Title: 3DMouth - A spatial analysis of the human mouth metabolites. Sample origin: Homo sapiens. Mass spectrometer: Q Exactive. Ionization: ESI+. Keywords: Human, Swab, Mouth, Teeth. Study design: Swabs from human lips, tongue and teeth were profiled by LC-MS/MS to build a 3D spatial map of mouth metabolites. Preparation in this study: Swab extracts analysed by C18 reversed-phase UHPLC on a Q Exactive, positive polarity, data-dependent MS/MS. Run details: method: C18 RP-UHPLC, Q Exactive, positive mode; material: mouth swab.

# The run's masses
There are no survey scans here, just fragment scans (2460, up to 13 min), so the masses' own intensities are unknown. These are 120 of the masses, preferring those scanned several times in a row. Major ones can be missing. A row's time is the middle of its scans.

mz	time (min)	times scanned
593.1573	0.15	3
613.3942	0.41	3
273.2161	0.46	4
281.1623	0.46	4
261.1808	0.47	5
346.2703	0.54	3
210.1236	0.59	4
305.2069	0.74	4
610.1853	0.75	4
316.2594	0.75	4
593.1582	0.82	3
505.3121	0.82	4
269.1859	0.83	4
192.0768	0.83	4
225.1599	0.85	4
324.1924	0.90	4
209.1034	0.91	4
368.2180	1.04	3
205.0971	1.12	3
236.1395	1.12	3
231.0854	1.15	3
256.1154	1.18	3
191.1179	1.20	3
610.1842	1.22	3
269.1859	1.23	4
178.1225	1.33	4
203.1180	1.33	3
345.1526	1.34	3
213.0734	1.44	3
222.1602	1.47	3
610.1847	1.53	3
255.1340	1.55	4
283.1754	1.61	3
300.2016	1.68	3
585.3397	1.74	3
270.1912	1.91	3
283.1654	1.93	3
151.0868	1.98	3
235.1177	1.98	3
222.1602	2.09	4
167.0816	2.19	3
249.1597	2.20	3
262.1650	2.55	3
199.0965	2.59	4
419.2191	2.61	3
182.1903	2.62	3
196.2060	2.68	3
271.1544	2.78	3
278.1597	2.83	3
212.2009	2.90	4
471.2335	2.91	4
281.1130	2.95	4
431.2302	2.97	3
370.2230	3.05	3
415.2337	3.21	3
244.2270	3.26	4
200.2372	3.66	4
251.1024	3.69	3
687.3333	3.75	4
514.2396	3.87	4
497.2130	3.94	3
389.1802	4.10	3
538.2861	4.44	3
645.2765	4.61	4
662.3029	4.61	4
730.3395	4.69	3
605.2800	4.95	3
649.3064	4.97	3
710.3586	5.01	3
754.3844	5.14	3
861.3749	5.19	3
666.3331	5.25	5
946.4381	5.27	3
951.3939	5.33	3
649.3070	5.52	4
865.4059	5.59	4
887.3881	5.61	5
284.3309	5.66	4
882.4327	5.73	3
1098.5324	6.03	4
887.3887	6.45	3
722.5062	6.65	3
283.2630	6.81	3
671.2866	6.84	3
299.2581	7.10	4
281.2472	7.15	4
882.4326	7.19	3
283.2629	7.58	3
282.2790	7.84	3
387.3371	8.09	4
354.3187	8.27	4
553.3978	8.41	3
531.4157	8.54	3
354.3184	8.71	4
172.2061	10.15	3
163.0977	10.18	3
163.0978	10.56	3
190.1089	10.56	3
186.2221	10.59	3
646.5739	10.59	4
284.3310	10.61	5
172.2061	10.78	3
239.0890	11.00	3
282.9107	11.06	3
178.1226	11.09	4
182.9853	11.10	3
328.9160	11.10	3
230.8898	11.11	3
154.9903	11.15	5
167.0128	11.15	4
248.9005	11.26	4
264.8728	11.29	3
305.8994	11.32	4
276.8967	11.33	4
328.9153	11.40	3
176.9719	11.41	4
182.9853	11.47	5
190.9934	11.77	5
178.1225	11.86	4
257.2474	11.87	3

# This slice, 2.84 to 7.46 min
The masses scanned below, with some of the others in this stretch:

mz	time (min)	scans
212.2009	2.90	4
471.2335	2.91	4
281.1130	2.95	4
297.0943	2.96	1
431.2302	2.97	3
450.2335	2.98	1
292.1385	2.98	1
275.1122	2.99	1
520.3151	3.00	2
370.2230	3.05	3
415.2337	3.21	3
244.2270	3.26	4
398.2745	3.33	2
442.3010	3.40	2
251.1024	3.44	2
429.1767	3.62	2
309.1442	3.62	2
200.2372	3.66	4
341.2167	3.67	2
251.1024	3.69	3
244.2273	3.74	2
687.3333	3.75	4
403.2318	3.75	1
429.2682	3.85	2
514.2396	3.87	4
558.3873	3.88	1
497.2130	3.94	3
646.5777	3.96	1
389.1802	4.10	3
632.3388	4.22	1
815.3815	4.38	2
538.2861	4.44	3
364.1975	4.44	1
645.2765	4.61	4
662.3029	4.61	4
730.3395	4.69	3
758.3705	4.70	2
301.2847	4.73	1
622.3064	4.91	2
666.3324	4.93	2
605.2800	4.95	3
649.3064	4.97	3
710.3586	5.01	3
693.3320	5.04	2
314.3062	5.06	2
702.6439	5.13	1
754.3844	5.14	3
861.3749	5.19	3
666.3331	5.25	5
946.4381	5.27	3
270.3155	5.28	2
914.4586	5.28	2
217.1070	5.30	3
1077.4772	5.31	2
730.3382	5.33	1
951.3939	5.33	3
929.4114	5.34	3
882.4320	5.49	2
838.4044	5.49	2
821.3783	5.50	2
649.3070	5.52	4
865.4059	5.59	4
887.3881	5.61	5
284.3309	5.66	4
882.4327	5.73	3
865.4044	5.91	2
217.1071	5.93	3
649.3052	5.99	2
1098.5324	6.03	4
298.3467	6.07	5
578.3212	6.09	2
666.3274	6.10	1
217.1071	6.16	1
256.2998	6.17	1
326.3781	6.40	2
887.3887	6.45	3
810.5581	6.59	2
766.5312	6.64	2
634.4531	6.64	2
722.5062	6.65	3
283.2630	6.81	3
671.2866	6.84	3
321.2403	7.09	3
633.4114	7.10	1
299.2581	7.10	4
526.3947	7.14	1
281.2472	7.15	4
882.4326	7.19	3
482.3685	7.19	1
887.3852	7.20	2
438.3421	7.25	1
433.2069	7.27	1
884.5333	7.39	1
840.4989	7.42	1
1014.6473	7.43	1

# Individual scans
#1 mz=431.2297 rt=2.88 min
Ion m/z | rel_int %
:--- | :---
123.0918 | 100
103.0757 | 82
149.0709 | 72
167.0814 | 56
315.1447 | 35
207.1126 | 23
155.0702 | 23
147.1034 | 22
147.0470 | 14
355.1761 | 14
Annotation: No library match. Candidate ion formulas, none certain: C22H31N4O5+, score 0.12.

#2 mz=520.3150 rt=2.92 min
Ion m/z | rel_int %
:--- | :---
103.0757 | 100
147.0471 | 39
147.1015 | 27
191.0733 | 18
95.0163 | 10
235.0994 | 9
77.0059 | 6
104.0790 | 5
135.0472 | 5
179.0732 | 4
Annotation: Ion formula probably C22H50NO10S+. (p = 0.85).
Peaks:
  77.0059 C2H5OS+
  95.0163 C2H7O2S+
  103.0757 C5H11O2+
  135.0472 C5H11O2S+
  147.0471 C6H11O2S+
  147.1015 C7H15O3+
  179.0732 C7H15O3S+
  191.0733 C8H15O3S+

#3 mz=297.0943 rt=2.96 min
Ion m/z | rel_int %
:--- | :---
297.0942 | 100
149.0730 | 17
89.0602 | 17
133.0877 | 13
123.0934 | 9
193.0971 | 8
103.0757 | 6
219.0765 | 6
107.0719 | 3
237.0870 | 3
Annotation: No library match. No formula scored well. Low-mass fragments fit 123.0934 C7H11N2+, 89.0602 C4H9O2+.

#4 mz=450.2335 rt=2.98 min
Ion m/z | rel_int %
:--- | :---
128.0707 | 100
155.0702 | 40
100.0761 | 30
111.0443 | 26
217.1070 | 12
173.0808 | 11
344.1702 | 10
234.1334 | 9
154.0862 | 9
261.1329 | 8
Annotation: Ion formula probably C20H36NO10+. (p = 0.70).
Peaks:
  111.0443 C6H7O2+
  154.0862 C8H12NO2+
  173.0808 C8H13O4+
  217.1070 C10H17O5+
  234.1334 C10H20NO5+
  261.1329 C12H21O6+
  344.1702 C16H26NO7+

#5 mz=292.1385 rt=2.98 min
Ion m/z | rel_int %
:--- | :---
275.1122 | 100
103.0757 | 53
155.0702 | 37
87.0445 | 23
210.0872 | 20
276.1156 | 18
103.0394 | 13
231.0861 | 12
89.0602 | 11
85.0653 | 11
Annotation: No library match. No formula scored well. Neutral losses: NH3 to 275.1122, C8H13NO5 to 89.0602. Low-mass fragments fit 103.0394 C4H7O3+, 89.0602 C4H9O2+, 87.0445 C4H7O2+.

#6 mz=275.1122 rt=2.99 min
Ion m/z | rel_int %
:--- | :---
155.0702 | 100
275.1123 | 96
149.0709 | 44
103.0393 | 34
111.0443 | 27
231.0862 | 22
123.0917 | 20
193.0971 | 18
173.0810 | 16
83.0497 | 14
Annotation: Ion formula probably C12H19O7+. (p = 0.51).
Peaks:
  83.0497 C5H7O+
  103.0393 C4H7O3+
  111.0443 C6H7O2+
  173.0810 C8H13O4+
  231.0862 C10H15O6+
  275.1123 C12H19O7+ (precursor)

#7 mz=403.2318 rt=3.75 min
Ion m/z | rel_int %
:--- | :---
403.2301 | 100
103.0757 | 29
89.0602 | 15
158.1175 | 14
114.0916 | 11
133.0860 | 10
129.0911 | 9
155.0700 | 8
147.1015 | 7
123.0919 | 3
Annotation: Ion C18H36NaO8+, likely [M+Na]+ of C18H36O8; structure open. (p = 0.86).
Peaks:
  89.0602 C4H9O2+
  103.0757 C5H11O2+
  129.0911 C7H13O2+
  133.0860 C6H13O3+
  147.1015 C7H15O3+
  403.2301 C18H36NaO8+ (precursor)

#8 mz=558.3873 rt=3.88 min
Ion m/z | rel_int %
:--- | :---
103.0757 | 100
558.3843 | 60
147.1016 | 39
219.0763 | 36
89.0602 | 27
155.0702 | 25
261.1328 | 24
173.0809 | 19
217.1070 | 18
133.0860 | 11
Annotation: Ion formula probably C26H56NO11+. (p = 0.86).
Peaks:
  89.0602 C4H9O2+
  103.0757 C5H11O2+
  133.0860 C6H13O3+
  147.1016 C7H15O3+
  173.0809 C8H13O4+
  217.1070 C10H17O5+
  261.1328 C12H21O6+
  558.3843 C26H56NO11+ (precursor)

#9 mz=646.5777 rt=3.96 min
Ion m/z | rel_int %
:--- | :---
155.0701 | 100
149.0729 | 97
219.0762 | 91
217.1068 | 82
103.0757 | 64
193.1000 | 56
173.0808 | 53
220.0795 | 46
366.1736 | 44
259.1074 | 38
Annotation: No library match. No formula scored well.

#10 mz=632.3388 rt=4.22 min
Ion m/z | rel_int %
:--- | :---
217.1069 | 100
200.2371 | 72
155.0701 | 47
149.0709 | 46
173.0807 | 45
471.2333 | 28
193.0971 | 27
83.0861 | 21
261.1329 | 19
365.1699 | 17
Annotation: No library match. No formula scored well. Low-mass fragments fit 83.0861 C6H11+.

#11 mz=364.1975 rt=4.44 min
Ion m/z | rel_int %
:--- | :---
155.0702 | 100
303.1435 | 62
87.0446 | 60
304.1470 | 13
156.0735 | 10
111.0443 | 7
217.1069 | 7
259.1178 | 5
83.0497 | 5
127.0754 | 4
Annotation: Ion C16H30NO8+, likely [M+NH4]+ of C16H26O8; structure open. This scan alone may not settle the call. (p = 0.81).
Peaks:
  83.0497 C5H7O+
  87.0446 C4H7O2+
  111.0443 C6H7O2+
  127.0754 C7H11O2+
  217.1069 C10H17O5+
  259.1178 C12H19O6+
  303.1435 C14H23O7+
Candidates for C16H26O8 [M+NH4]+, with the chance of each:
  COC(=O)CCCCC(=O)OCCOC(=O)CCCCC(=O)OC (in silico) (0.10)
  COC(=O)CCCCC(=O)COCOC(=O)CCCCC(=O)OC (0.04)
  none of these (0.86)

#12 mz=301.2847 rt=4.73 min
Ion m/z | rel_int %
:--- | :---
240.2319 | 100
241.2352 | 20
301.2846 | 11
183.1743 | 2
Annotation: [M+H]+ of C17H36N2O2; probably lauramidopropyl dimethylamine oxide, CCCCCCCCCCCC(=O)NCCC[N+](C)(C)[O-] or a near isomer. (p = 0.76). Class: Fatty Acyls.
Peaks:
  240.2319 C15H30NO+
  301.2846 C17H37N2O2+ (precursor)

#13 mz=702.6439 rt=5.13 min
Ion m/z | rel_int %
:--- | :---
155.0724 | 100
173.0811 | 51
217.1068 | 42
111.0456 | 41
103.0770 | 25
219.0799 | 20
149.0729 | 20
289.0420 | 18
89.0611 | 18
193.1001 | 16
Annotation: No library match. No formula scored well. Low-mass fragments fit 111.0456 C6H7O2+, 103.0770 C5H11O2+, 89.0611 C4H9O2+.

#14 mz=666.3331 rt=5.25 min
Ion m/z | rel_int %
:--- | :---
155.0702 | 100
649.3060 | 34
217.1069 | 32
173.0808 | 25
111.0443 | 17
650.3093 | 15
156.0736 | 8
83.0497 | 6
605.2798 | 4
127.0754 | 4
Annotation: Ion C30H52NO15+, likely [M+NH4]+ of C30H48O15; structure open. (p = 0.96).
Peaks:
  83.0497 C5H7O+
  111.0443 C6H7O2+
  127.0754 C7H11O2+
  173.0808 C8H13O4+
  217.1069 C10H17O5+
  605.2798 C28H45O14+
  649.3060 C30H49O15+
Candidates for C30H48O15 [M+NH4]+, with the chance of each:
  O=C1CCCCC(=O)OCCOCCOC(=O)CCCCC(=O)OCCOCCOC(=O)CCCCC(=O)OCCOCCO1 (in silico) (0.21)
  none of these (0.79)

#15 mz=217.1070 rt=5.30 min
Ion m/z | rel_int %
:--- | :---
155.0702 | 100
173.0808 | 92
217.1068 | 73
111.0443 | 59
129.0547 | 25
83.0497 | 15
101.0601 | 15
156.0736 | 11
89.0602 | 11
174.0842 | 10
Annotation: Ion formula C10H17O5+; adduct and structure open. Possibly formed in the source. (p = 0.99).
Peaks:
  83.0497 C5H7O+
  89.0602 C4H9O2+
  101.0601 C5H9O2+
  111.0443 C6H7O2+
  129.0547 C6H9O3+
  173.0808 C8H13O4+
  217.1068 C10H17O5+ (precursor)

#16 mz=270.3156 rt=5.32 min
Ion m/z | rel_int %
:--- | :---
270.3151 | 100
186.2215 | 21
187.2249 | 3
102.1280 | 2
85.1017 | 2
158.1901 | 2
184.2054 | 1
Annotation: Ion formula C18H40N+; adduct and structure open. (p = 1.00).
Peaks:
  85.1017 C6H13+
  102.1280 C6H16N+
  158.1901 C10H24N+
  186.2215 C12H28N+
  270.3151 C18H40N+ (precursor)

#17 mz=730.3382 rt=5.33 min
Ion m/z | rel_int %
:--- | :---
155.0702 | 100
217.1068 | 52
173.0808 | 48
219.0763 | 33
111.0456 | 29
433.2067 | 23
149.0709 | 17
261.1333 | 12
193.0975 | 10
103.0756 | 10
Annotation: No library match. No formula scored well. Low-mass fragments fit 111.0456 C6H7O2+.

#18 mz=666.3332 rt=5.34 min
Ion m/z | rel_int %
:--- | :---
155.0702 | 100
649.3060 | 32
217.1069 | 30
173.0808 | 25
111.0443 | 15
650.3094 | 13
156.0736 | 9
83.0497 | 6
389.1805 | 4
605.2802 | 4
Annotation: Ion C30H52NO15+, likely [M+NH4]+ of C30H48O15; structure open. (p = 0.96). Class: Carboxylic acids and derivatives.
Peaks:
  83.0497 C5H7O+
  111.0443 C6H7O2+
  173.0808 C8H13O4+
  217.1069 C10H17O5+
  389.1805 C18H29O9+
  649.3060 C30H49O15+
Candidates for C30H48O15 [M+NH4]+, with the chance of each:
  O=C1CCCCC(=O)OCCOCCOC(=O)CCCCC(=O)OCCOCCOC(=O)CCCCC(=O)OCCOCCO1 (in silico) (0.21)
  none of these (0.79)

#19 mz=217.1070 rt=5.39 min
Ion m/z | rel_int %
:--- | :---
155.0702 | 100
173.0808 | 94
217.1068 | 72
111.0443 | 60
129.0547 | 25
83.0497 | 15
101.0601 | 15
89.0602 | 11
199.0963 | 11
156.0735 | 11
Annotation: Ion formula C10H17O5+; adduct and structure open. Possibly formed in the source. (p = 0.99).
Peaks:
  83.0497 C5H7O+
  89.0602 C4H9O2+
  101.0601 C5H9O2+
  111.0443 C6H7O2+
  129.0547 C6H9O3+
  173.0808 C8H13O4+
  199.0963 C10H15O4+
  217.1068 C10H17O5+ (precursor)

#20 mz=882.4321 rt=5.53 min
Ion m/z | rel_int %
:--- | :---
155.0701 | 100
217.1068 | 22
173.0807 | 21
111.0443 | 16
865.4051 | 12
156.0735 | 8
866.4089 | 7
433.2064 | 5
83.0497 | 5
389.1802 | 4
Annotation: Ion C40H68NO20+, likely [M+NH4]+ of C40H64O20; structure open. (p = 0.92).
Peaks:
  83.0497 C5H7O+
  111.0443 C6H7O2+
  173.0807 C8H13O4+
  217.1068 C10H17O5+
  389.1802 C18H29O9+
  865.4051 C40H65O20+
  866.4089 C39H64NO20+

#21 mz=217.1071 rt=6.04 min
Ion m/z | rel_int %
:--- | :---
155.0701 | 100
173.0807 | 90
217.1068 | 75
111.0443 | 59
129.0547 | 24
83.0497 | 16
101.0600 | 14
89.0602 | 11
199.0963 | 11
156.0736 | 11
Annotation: Ion formula C10H17O5+; adduct and structure open. Possibly formed in the source. (p = 0.99).
Peaks:
  83.0497 C5H7O+
  89.0602 C4H9O2+
  101.0600 C5H9O2+
  111.0443 C6H7O2+
  129.0547 C6H9O3+
  173.0807 C8H13O4+
  199.0963 C10H15O4+
  217.1068 C10H17O5+ (precursor)

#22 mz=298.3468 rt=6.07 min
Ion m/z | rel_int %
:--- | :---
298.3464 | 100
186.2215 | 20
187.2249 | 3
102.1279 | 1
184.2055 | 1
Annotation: Ion formula C20H44N+; adduct and structure open. (p = 0.97).
Peaks:
  102.1279 C6H16N+
  186.2215 C12H28N+
  298.3464 C20H44N+ (precursor)

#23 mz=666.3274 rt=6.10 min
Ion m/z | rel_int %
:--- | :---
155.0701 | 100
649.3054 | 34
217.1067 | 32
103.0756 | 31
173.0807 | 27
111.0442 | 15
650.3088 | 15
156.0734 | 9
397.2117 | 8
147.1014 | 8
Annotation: Ion C30H52NO15+, likely [M+NH4]+ of C30H48O15; structure open. (p = 0.93).
Peaks:
  103.0756 C5H11O2+
  111.0442 C6H7O2+
  147.1014 C7H15O3+
  173.0807 C8H13O4+
  217.1067 C10H17O5+
  649.3054 C30H49O15+
Candidates for C30H48O15 [M+NH4]+, with the chance of each:
  O=C1CCCCC(=O)OCCOCCOC(=O)CCCCC(=O)OCCOCCOC(=O)CCCCC(=O)OCCOCCO1 (in silico) (0.21)
  none of these (0.79)

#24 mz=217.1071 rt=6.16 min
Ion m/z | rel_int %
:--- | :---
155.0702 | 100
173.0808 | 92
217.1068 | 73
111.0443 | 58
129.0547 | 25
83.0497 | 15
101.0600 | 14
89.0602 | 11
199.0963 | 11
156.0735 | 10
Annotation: Ion formula C10H17O5+; adduct and structure open. Possibly formed in the source. (p = 0.99).
Peaks:
  83.0497 C5H7O+
  89.0602 C4H9O2+
  101.0600 C5H9O2+
  111.0443 C6H7O2+
  129.0547 C6H9O3+
  173.0808 C8H13O4+
  199.0963 C10H15O4+
  217.1068 C10H17O5+ (precursor)

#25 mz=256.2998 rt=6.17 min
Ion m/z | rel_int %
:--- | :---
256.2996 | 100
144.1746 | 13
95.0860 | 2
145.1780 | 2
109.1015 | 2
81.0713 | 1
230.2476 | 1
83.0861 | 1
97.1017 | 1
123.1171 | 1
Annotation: Ion formula C17H38N+; adduct and structure open. (p = 1.00). Class: Organonitrogen compounds.
Peaks:
  83.0861 C6H11+
  97.1017 C7H13+
  144.1746 C9H22N+
  256.2996 C17H38N+ (precursor)

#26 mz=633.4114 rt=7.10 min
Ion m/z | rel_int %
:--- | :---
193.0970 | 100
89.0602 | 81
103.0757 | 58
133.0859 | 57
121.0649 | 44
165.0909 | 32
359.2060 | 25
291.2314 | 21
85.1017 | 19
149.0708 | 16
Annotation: Ion formula probably C33H62O9P+. This ion alone may not settle the call. (p = 0.61).
Peaks:
  85.1017 C6H13+
  103.0757 C5H11O2+
  121.0649 C8H9O+
  165.0909 C10H13O2+
  291.2314 C19H31O2+

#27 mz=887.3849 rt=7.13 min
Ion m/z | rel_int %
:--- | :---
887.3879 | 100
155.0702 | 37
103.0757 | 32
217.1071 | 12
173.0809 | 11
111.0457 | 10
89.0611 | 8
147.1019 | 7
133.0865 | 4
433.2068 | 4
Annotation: Ion C40H64NaO20+, likely [M+Na]+ of C40H64O20; structure open. This ion alone may not settle the call. (p = 0.80).
Peaks:
  89.0611 C4H9O2+
  103.0757 C5H11O2+
  111.0457 C6H7O2+
  133.0865 C6H13O3+
  147.1019 C7H15O3+
  173.0809 C8H13O4+
  887.3879 C40H64NaO20+ (precursor)

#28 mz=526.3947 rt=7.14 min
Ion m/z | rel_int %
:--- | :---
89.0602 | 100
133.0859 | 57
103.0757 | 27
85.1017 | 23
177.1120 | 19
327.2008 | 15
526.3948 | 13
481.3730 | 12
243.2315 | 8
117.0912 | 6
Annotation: Ion C26H56NO9+, likely [M+NH4]+ of C26H52O9; structure open. (p = 0.79).
Peaks:
  85.1017 C6H13+
  89.0602 C4H9O2+
  103.0757 C5H11O2+
  117.0912 C6H13O2+
  133.0859 C6H13O3+
  177.1120 C8H17O4+
  243.2315 C15H31O2+
  327.2008 C14H31O8+
  481.3730 C25H53O8+
  526.3948 C26H56NO9+ (precursor)
Candidates for C26H52O9 [M+NH4]+, with the chance of each:
  CCCCCCCCCCCOCCOCCOCCOCCOCCOCCOCCOC=O (in silico) (0.14)
  none of these (0.86)

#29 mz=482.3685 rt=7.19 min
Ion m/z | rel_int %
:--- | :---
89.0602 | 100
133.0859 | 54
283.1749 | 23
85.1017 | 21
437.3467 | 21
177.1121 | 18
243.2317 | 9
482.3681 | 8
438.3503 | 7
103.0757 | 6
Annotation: Ion C24H52NO8+, likely [M+NH4]+ of C24H48O8; structure open. (p = 0.85).
Peaks:
  85.1017 C6H13+
  89.0602 C4H9O2+
  103.0757 C5H11O2+
  133.0859 C6H13O3+
  177.1121 C8H17O4+
  243.2317 C15H31O2+
  283.1749 C12H27O7+
  437.3467 C23H49O7+
  482.3681 C24H52NO8+ (precursor)

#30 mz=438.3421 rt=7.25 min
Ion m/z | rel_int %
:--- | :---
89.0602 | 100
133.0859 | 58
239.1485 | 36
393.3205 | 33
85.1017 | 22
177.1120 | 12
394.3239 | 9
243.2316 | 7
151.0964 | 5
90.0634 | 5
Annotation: Ion formula probably C22H48NO7+. This spectrum alone may not be enough to confirm it. (p = 0.58).
Peaks:
  85.1017 C6H13+
  89.0602 C4H9O2+
  133.0859 C6H13O3+
  151.0964 C6H15O4+
  177.1120 C8H17O4+
  239.1485 C10H23O6+
  243.2316 C15H31O2+
  393.3205 C21H45O6+

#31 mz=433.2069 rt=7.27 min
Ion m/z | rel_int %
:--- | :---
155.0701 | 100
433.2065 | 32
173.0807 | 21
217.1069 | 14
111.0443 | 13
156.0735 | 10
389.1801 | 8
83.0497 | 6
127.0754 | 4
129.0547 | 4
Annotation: Tentatively 1,4,7,14,17,20-hexaoxacyclohexacosane-8,13,21,26-tetrone, O=C1CCCCC(=O)OCCOCCOC(=O)CCCCC(=O)OCCOCCO1 (C20H32O10, [M+H]+). (p = 0.67).
Peaks:
  83.0497 C5H7O+
  111.0443 C6H7O2+
  127.0754 C7H11O2+
  173.0807 C8H13O4+
  217.1069 C10H17O5+
  389.1801 C18H29O9+
  433.2065 C20H33O10+ (precursor)
Candidates for C20H32O10 [M+H]+, with the chance of each:
  1,4,7,14,17,20-hexaoxacyclohexacosane-8,13,21,26-tetrone, O=C1CCCCC(=O)OCCOCCOC(=O)CCCCC(=O)OCCOCCO1 (0.67)
  none of these (0.33)

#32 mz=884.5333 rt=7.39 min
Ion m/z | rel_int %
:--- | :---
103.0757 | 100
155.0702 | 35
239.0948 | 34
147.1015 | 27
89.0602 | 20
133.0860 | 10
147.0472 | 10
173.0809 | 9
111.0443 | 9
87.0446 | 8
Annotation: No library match. No formula scored well. Low-mass fragments fit 89.0602 C4H9O2+, 87.0446 C4H7O2+.

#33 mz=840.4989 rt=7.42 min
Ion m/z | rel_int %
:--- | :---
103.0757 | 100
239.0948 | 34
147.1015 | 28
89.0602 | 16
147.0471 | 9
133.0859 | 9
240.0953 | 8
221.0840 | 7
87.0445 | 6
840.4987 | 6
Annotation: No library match. No formula scored well. Low-mass fragments fit 89.0602 C4H9O2+, 87.0445 C4H7O2+.

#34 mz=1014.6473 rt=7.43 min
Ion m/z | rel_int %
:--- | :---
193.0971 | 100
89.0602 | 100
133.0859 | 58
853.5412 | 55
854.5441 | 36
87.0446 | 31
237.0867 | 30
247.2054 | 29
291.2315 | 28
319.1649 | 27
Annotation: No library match. No formula scored well. Low-mass fragments fit 89.0602 C4H9O2+, 87.0446 C4H7O2+.

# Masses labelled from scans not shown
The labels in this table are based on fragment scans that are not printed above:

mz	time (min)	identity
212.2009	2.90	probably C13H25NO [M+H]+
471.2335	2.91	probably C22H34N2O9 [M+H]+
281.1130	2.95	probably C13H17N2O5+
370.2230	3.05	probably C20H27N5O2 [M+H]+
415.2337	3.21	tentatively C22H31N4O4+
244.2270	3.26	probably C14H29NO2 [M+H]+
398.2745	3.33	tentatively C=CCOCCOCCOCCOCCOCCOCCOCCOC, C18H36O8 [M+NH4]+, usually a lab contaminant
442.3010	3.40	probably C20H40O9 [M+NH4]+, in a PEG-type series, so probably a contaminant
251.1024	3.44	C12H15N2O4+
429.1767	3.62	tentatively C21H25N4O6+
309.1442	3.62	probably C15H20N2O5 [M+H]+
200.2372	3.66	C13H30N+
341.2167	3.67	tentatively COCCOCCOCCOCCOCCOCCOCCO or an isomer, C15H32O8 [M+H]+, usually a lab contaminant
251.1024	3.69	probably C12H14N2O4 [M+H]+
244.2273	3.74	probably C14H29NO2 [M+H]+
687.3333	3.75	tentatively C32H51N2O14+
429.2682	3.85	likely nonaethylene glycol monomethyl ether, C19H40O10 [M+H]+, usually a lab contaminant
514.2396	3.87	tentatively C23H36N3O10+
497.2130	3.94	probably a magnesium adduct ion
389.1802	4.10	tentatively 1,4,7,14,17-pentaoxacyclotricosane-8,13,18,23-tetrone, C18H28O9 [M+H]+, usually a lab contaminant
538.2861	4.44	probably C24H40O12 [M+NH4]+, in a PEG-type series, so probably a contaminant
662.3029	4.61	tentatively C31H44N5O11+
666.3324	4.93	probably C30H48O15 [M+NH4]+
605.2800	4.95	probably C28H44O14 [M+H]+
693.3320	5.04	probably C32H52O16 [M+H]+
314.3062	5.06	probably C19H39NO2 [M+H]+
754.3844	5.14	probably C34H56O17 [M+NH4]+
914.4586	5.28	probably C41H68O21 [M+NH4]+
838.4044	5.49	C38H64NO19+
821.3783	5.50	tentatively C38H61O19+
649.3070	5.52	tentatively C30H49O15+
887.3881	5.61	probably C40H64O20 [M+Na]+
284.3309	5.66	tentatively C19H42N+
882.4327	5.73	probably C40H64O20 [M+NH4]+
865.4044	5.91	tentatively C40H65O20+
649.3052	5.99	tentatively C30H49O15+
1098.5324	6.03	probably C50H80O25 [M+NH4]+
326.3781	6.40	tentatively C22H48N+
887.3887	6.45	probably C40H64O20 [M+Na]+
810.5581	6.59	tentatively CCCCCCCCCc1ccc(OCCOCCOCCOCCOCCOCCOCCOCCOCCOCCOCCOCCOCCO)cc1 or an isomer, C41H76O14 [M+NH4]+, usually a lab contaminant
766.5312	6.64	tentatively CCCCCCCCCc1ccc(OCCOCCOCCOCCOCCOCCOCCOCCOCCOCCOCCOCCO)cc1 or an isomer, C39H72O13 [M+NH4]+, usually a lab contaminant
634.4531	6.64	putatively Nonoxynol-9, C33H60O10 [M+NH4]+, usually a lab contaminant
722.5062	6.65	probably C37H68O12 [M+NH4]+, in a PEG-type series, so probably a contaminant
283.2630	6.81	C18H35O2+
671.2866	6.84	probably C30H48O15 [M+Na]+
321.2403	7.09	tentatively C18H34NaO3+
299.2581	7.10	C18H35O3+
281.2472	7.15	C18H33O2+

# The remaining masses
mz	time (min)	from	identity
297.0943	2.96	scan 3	unassigned
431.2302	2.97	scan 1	unassigned
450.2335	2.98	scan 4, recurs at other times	tentatively C20H36NO10+ (perhaps background, or a peak's tail)
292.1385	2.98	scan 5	unassigned
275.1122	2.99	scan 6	tentatively C12H19O7+
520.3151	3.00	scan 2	tentatively C22H50NO10S+, in a PEG-type series, so probably a contaminant
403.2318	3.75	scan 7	probably C18H36O8 [M+Na]+
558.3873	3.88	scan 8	tentatively C26H56NO11+, in a PEG-type series, so probably a contaminant
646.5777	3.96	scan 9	unassigned
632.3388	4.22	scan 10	unassigned
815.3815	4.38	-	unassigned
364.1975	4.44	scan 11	probably C16H26O8 [M+NH4]+
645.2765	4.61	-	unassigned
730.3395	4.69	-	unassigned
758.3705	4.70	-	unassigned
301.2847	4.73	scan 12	likely lauramidopropyl dimethylamine oxide or an isomer, C17H36N2O2 [M+H]+, usually a lab contaminant
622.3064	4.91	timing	probably [M+NH4]+ of the molecule that gives 605.2800 (C28H44O14)
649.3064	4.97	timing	probably [M+H]+ of the molecule that gives 666.3324 (C30H48O15)
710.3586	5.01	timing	probably [M+NH4]+ of the molecule that gives 693.3320 (C32H52O16)
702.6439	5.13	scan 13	unassigned
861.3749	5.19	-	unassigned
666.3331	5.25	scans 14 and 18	probably C30H48O15 [M+NH4]+
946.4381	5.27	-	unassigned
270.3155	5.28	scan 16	C18H40N+
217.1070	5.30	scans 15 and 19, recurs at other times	C10H17O5+ (perhaps background, or a peak's tail)
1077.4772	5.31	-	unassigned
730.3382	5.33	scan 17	unassigned
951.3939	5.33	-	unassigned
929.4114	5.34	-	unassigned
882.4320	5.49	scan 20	probably C40H64O20 [M+NH4]+
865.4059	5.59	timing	probably [M+H]+ of the molecule that gives 887.3881 (C40H64O20)
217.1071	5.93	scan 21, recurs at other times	C10H17O5+ (perhaps background, or a peak's tail)
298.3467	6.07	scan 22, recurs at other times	C20H44N+ (perhaps background, or a peak's tail)
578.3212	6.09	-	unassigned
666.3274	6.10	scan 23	probably C30H48O15 [M+NH4]+
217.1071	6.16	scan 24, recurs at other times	C10H17O5+ (perhaps background, or a peak's tail)
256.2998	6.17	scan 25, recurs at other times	C17H38N+ (perhaps background, or a peak's tail)
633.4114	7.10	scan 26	tentatively C33H62O9P+
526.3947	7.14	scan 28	probably C26H52O9 [M+NH4]+, in a PEG-type series, so probably a contaminant
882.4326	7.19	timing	probably [M+NH4]+ of the molecule that gives 887.3852 (C40H64O20)
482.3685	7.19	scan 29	probably C24H48O8 [M+NH4]+, in a PEG-type series, so probably a contaminant
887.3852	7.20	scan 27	probably C40H64O20 [M+Na]+
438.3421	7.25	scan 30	tentatively C22H48NO7+, in a PEG-type series, so probably a contaminant
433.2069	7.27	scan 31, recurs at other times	tentatively 1,4,7,14,17,20-hexaoxacyclohexacosane-8,13,21,26-tetrone, C20H32O10 [M+H]+, usually a lab contaminant (perhaps background, or a peak's tail)
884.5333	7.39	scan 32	unassigned
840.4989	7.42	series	likely a PEG-type polymer or detergent, one of a series 44.026 Da apart in neutral mass
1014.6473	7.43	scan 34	unassigned

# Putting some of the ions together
- At 4.93 min, 2 masses probably come from one molecule, C30H48O15: 666.3324 [M+NH4]+ and 649.3064 [M+H]+.
- At 4.95 min, 2 masses probably come from one molecule, C28H44O14: 605.2800 [M+H]+ and 622.3064 [M+NH4]+.
- At 5.04 min, 2 masses probably come from one molecule, C32H52O16: 693.3320 [M+H]+ and 710.3586 [M+NH4]+.
- At 5.61 min, 2 masses probably come from one molecule, C40H64O20: 887.3881 [M+Na]+ and 865.4059 [M+H]+.
- At 7.20 min, 2 masses probably come from one molecule, C40H64O20: 887.3852 [M+Na]+ and 882.4326 [M+NH4]+.